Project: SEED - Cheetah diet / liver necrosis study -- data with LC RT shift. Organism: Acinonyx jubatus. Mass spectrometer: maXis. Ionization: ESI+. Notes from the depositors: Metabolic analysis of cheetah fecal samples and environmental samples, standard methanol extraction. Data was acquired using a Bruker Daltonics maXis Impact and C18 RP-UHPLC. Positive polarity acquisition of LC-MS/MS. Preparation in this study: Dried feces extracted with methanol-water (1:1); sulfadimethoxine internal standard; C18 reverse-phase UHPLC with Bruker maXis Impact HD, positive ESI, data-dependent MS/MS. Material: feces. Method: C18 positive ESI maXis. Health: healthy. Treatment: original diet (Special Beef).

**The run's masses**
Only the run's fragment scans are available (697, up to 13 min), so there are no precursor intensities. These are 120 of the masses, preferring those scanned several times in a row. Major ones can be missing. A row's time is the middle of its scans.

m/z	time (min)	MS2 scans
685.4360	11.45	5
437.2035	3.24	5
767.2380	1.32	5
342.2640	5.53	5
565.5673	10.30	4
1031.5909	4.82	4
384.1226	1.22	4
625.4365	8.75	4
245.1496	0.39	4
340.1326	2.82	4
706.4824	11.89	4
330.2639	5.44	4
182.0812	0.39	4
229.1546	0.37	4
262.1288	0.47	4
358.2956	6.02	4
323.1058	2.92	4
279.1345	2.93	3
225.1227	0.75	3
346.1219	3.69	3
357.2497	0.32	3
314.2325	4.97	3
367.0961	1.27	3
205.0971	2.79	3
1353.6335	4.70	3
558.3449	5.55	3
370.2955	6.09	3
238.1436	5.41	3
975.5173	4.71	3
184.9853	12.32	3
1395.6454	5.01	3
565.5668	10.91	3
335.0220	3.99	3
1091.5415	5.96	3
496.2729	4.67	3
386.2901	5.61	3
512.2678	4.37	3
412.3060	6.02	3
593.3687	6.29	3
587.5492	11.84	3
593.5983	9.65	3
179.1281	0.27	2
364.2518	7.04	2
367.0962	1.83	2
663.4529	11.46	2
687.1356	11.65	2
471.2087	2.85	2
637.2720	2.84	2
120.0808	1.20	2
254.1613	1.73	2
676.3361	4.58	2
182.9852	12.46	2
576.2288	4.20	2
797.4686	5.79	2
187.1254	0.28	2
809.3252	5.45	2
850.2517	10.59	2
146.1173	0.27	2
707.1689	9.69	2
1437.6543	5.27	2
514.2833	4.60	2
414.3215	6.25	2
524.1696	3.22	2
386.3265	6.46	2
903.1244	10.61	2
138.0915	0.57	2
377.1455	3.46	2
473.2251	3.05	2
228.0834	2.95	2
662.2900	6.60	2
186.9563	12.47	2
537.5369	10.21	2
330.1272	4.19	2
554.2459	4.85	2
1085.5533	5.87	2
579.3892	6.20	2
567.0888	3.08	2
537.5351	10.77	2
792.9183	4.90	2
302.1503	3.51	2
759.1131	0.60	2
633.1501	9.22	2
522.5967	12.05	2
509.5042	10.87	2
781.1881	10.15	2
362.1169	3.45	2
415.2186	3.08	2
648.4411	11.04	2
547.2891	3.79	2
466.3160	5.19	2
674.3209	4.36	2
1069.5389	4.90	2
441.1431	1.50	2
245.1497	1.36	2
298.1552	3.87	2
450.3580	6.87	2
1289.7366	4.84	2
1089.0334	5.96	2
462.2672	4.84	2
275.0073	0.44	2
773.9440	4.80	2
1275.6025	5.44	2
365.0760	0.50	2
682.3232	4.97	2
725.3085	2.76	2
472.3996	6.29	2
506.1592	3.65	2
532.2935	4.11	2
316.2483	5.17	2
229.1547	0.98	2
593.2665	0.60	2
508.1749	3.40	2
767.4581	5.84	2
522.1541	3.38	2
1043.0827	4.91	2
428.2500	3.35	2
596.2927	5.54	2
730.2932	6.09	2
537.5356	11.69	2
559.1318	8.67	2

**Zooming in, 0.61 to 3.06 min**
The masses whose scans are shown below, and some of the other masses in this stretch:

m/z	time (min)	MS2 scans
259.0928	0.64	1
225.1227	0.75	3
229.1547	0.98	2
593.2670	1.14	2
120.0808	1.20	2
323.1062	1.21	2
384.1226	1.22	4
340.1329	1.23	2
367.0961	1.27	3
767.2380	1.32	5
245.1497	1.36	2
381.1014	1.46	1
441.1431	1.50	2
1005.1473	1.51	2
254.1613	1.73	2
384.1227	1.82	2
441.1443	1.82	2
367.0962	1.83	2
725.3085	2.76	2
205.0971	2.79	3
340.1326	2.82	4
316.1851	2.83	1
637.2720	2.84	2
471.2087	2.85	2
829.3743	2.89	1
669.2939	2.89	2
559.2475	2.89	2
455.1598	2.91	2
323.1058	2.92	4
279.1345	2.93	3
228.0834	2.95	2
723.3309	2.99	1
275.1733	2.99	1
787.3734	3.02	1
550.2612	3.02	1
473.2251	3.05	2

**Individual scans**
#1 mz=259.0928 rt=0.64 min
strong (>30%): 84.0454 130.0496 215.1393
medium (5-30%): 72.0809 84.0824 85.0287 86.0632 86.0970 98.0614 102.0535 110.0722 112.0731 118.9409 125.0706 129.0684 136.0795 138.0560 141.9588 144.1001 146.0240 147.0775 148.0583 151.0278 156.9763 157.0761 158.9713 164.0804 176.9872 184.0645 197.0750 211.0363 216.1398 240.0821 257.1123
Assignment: Possibly a dimer of the ion at 130.0496. Neutral losses: C5H7NO3 to 130.0496. By mass alone: 130.0496 C5H8NO3+, 125.0706 C6H9N2O+, 86.0970 C5H12N+, 85.0287 C4H5O2+, 72.0809 C4H10N+. Formula: undetermined. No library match.

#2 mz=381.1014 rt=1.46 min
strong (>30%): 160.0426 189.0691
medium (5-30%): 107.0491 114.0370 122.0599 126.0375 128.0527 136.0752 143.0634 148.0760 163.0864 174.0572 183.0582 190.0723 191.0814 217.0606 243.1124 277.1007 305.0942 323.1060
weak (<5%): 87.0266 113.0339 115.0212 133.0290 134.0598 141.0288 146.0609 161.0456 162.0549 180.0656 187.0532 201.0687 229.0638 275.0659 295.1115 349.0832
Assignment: By mass alone: 122.0599 C7H8NO+, 107.0491 C7H7O+. Formula candidates: C19H17N4O3S+ 0.44. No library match.

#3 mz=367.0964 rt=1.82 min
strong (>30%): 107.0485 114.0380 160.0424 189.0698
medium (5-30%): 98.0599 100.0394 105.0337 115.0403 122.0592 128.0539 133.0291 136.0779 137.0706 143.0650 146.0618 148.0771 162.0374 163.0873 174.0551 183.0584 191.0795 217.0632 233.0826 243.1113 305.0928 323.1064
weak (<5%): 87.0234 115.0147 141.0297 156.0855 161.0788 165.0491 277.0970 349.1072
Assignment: Ion C16H19N2O6S+, likely [M+H]+ of C16H18N2O6S; structure open. (p = 0.90).
Fragment ions:
  98.0599 C5H8NO+
  100.0394 C4H6NO2+
  105.0337 C7H5O+
  107.0485 C7H7O+
  114.0380 C5H8NS+
  115.0147 C3H3N2O3+
  122.0592 C7H8NO+
  133.0291 C8H5O2+
  137.0706 C7H9N2O+
  141.0297 C5H5N2O3+
  160.0424 C6H10NO2S+
  162.0374 C9H8NS+
  163.0873 C9H11N2O+
  165.0491 C8H9N2S+
  174.0551 C10H8NO2+
  183.0584 C8H11N2OS+
  217.0632 C8H13N2O3S+
  323.1064 C15H19N2O4S+

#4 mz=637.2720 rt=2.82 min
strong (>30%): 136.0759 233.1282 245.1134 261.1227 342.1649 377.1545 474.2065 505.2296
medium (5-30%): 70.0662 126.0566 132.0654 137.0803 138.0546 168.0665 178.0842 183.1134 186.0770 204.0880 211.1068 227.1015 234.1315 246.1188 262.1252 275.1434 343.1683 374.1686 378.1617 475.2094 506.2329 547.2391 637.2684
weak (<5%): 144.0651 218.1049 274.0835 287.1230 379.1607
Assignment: Ion C29H41N4O12+, likely [M+H]+ of C29H40N4O12; structure open. (p = 0.74). Class: Carboxylic acids and derivatives.
Fragment ions:
  132.0654 C5H10NO3+
  136.0759 C8H10NO+
  138.0546 C7H8NO2+
  168.0665 C8H10NO3+
  183.1134 C9H15N2O2+
  186.0770 C8H12NO4+
  211.1068 C10H15N2O3+
  233.1282 C13H17N2O2+
  245.1134 C10H17N2O5+
  261.1227 C14H17N2O3+
  275.1434 C20H19O+
  342.1649 C15H24N3O6+
  377.1545 C15H25N2O9+
  474.2065 C20H32N3O10+
  505.2296 C24H33N4O8+
  547.2391 C26H35N4O9+
  637.2684 C29H41N4O12+ (precursor)

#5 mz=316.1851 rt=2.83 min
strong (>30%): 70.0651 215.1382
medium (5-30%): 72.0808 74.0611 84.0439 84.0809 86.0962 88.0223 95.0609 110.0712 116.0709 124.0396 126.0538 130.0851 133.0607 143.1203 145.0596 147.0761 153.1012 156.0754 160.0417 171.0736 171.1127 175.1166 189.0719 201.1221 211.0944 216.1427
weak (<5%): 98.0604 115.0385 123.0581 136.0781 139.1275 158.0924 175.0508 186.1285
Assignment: By mass alone: 171.1127 C8H15N2O2+, 147.0761 C5H11N2O3+, 124.0396 C6H6NO2+, 116.0709 C5H10NO2+, 110.0712 C5H8N3+, 95.0609 C5H7N2+, 86.0962 C5H12N+, 84.0809 C5H10N+, 84.0439 C4H6NO+, 72.0808 C4H10N+, 70.0651 C4H8N+. Often a marker: 110.0712 (histidine immonium), 86.0962 (leucine or isoleucine immonium), 84.0809 (lysine or pipecolate immonium); isomers are possible. Formula: undetermined. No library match.

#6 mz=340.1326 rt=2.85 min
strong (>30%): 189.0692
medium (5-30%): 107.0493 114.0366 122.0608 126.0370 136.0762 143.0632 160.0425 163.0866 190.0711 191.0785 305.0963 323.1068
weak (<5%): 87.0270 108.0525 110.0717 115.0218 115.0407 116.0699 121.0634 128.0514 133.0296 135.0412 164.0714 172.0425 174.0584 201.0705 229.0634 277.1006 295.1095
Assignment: Best ion formula, uncertain: C15H22N3O4S+. (p = 0.89).
Fragment ions:
  107.0493 C7H7O+
  114.0366 C5H8NS+
  122.0608 C7H8NO+
  126.0370 C6H8NS+
  136.0762 C8H10NO+
  143.0632 C6H11N2S+
  160.0425 C6H10NO2S+
  163.0866 C9H11N2O+
  174.0584 C7H12NO2S+
  189.0692 C7H13N2O2S+
  229.0634 C9H13N2O3S+
  305.0963 C15H17N2O3S+
  323.1068 C15H19N2O4S+

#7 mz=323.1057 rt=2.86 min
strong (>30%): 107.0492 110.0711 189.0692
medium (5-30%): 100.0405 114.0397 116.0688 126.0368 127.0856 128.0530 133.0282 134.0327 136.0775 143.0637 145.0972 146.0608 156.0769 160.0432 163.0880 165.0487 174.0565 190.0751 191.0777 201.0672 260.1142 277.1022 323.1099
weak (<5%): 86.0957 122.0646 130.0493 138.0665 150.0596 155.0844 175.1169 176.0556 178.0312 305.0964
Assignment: Best ion formula, uncertain: C15H19N2O4S+. (p = 0.65).
Fragment ions:
  86.0957 C5H12N+
  107.0492 C7H7O+
  126.0368 C6H8NS+
  128.0530 C6H10NS+
  130.0493 C5H8NO3+
  133.0282 C8H5O2+
  143.0637 C6H11N2S+
  145.0972 C6H13N2O2+
  146.0608 C9H8NO+
  160.0432 C6H10NO2S+
  165.0487 C8H9N2S+
  178.0312 C9H8NOS+
  189.0692 C7H13N2O2S+
  305.0964 C15H17N2O3S+
  323.1099 C15H19N2O4S+ (precursor)

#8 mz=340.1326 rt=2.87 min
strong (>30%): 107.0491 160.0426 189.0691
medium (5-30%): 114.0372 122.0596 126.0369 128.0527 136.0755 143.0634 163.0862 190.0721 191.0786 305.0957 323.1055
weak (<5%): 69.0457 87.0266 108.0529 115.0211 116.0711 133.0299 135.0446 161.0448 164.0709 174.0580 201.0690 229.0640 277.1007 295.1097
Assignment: [M+H]+ of C15H21N3O4S; best candidate, uncertain: CC1(C)SC(CNC(=O)C(N)c2ccc(O)cc2)NC1C(=O)O. (p = 0.63). Class: Carboxylic acids and derivatives.
Candidates for C15H21N3O4S [M+H]+, with the chance of each:
  CC1(C)SC(CNC(=O)C(N)c2ccc(O)cc2)NC1C(=O)O (0.63)
  none of these (0.37)
Fragment ions:
  107.0491 C7H7O+
  114.0372 C5H8NS+
  122.0596 C7H8NO+
  126.0369 C6H8NS+
  128.0527 C6H10NS+
  136.0755 C8H10NO+
  143.0634 C6H11N2S+
  160.0426 C6H10NO2S+
  163.0862 C9H11N2O+
  174.0580 C7H12NO2S+
  189.0691 C7H13N2O2S+
  201.0690 C8H13N2O2S+
  305.0957 C15H17N2O3S+
  323.1055 C15H19N2O4S+

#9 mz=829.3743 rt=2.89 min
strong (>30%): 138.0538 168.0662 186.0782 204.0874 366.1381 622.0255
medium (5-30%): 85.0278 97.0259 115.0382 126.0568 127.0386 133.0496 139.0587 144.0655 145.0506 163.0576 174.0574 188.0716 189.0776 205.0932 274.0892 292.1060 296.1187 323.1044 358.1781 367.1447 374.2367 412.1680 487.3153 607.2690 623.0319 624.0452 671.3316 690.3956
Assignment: By mass alone: 145.0506 C7H5N4+, 144.0655 C6H10NO3+, 133.0496 C5H9O4+, 127.0386 C6H7O3+, 85.0278 C4H5O2+. Formula: undetermined. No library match.

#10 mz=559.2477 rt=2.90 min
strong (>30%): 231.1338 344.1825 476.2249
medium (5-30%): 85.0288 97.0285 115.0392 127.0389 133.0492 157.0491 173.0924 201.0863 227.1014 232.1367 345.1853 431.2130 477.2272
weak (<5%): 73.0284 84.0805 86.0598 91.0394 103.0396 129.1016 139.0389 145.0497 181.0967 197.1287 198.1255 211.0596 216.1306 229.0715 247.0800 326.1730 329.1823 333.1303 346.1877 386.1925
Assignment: By mass alone: 173.0924 C7H13N2O3+, 127.0389 C6H7O3+, 115.0392 C5H7O3+, 97.0285 C5H5O2+, 85.0288 C4H5O2+. Formula candidates: C29H39N2O7S+ 0.13. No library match.

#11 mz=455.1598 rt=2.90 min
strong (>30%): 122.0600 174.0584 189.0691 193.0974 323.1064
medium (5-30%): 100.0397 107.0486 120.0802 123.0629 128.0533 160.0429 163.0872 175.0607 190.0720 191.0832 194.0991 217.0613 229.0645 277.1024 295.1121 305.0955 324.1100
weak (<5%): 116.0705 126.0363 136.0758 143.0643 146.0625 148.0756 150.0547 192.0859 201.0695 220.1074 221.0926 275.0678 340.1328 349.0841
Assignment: Ion C19H27N4O7S+, likely [M+H]+ of C19H26N4O7S; structure open. (p = 0.82). Class: Carboxylic acids and derivatives.
Candidates for C19H26N4O7S [M+H]+, with the chance of each:
  CC(N)C(=O)NC(C(=O)NC(C(=O)O)C1NC(C(=O)O)C(C)(C)S1)c1ccc(O)cc1 (in silico) (0.10)
  none of these (0.90)
Fragment ions:
  100.0397 C4H6NO2+
  107.0486 C7H7O+
  120.0802 C8H10N+
  122.0600 C7H8NO+
  126.0363 C6H8NS+
  128.0533 C6H10NS+
  143.0643 C6H11N2S+
  160.0429 C6H10NO2S+
  163.0872 C9H11N2O+
  174.0584 C7H12NO2S+
  193.0974 C10H13N2O2+
  217.0613 C11H9N2O3+
  277.1024 C10H17N2O7+
  295.1121 C14H19N2O3S+
  305.0955 C15H17N2O3S+
  323.1064 C15H19N2O4S+
  340.1328 C15H22N3O4S+

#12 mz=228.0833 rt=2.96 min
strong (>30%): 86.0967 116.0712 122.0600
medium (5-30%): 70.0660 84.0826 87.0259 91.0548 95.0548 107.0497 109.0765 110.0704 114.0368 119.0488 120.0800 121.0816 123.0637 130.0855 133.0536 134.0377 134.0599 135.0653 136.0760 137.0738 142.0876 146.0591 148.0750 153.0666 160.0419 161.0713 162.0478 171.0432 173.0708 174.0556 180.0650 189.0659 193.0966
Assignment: By mass alone: 116.0712 C5H10NO2+, 91.0548 C7H7+, 86.0967 C5H12N+. Often a marker: 86.0967 (leucine or isoleucine immonium); isomers are possible. Formula: undetermined. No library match.

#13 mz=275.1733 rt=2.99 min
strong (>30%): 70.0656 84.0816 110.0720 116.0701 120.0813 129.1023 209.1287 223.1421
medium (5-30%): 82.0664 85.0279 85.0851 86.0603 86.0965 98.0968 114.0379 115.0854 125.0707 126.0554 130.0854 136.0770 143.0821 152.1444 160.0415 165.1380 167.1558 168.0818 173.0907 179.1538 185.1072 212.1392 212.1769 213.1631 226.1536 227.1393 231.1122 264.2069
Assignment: By mass alone: 143.0821 C6H11N2O2+, 129.1023 C6H13N2O+, 126.0554 C6H8NO2+, 125.0707 C6H9N2O+, 120.0813 C8H10N+, 116.0701 C5H10NO2+, 98.0968 C6H12N+, 86.0965 C5H12N+, 86.0603 C4H8NO+, 85.0279 C4H5O2+, 70.0656 C4H8N+. Often a marker: 120.0813 (phenylalanine immonium), 86.0965 (leucine or isoleucine immonium), 70.0656 (proline immonium); isomers are possible. Formula: undetermined. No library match.

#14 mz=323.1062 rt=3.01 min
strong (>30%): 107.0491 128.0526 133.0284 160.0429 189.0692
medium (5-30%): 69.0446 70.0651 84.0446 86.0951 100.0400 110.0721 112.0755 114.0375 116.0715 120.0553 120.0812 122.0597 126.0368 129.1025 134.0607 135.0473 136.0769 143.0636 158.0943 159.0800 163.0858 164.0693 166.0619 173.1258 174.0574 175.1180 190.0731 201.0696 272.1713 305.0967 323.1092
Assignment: Best ion formula, uncertain: C15H19N2O4S+. (p = 0.65).
Fragment ions:
  69.0446 C3H5N2+
  70.0651 C4H8N+
  84.0446 C4H6NO+
  100.0400 C4H6NO2+
  107.0491 C7H7O+
  112.0755 C6H10NO+
  114.0375 C5H8NS+
  116.0715 C5H10NO2+
  120.0812 C8H10N+
  122.0597 C7H8NO+
  126.0368 C6H8NS+
  128.0526 C6H10NS+
  129.1025 C6H13N2O+
  133.0284 C8H5O2+
  134.0607 C8H8NO+
  135.0473 C5H11O2S+
  143.0636 C6H11N2S+
  159.0800 C11H11O+
  160.0429 C6H10NO2S+
  163.0858 C9H11N2O+
  166.0619 C9H10O3+•
  174.0574 C7H12NO2S+
  189.0692 C7H13N2O2S+
  201.0696 C8H13N2O2S+
  323.1092 C15H19N2O4S+ (precursor)

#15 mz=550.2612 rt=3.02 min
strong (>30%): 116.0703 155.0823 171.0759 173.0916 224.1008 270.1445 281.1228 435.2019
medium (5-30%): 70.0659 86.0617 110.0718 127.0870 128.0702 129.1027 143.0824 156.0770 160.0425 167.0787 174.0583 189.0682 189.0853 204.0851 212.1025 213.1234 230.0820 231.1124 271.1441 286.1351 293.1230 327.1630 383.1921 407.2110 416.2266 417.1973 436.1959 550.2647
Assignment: By mass alone: 173.0916 C7H13N2O3+, 171.0759 C7H11N2O3+, 156.0770 C6H10N3O2+, 129.1027 C6H13N2O+, 128.0702 C6H10NO2+, 127.0870 C6H11N2O+, 116.0703 C5H10NO2+. Formula: undetermined. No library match.

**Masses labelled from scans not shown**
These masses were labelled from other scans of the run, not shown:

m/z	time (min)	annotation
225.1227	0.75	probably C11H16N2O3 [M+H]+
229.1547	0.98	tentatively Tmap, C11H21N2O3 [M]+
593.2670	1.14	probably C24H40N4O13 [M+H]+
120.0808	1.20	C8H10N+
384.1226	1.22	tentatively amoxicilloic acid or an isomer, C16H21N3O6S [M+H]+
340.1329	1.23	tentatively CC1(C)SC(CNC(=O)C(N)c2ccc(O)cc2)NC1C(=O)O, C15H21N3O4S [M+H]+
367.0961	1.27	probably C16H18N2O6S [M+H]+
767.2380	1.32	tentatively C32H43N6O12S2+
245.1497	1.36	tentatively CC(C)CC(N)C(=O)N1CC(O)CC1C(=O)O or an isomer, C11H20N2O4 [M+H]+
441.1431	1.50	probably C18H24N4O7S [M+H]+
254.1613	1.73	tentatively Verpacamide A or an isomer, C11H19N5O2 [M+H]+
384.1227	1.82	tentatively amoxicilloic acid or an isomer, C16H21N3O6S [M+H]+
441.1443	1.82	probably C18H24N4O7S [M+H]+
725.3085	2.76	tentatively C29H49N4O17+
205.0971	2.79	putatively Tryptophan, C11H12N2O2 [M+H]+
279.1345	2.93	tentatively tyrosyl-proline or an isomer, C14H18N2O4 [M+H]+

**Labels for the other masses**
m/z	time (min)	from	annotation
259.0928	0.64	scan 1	unlabelled
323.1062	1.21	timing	probably [M+H-NH3]+ of the molecule that gives 340.1329 (tentatively CC1(C)SC(CNC(=O)C(N)c2ccc(O)cc2)NC1C(=O)O)
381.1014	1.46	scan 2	unlabelled
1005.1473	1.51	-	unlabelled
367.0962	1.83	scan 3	probably C16H18N2O6S [M+H]+
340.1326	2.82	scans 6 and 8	tentatively CC1(C)SC(CNC(=O)C(N)c2ccc(O)cc2)NC1C(=O)O, C15H21N3O4S [M+H]+
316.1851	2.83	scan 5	unlabelled
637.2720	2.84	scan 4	probably C29H40N4O12 [M+H]+
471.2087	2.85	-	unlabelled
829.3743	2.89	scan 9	unlabelled
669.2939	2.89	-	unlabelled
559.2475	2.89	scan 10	unlabelled
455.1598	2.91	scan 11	probably C19H26N4O7S [M+H]+
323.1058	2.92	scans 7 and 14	tentatively C15H19N2O4S+
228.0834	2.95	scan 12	unlabelled
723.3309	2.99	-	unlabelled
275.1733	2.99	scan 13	unlabelled
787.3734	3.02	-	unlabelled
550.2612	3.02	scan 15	unlabelled
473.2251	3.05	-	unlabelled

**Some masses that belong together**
- At 1.23 min, 2 masses probably come from one molecule, tentatively CC1(C)SC(CNC(=O)C(N)c2ccc(O)cc2)NC1C(=O)O (C15H21N3O4S): 340.1329 [M+H]+ and 323.1062 [M+H-NH3]+.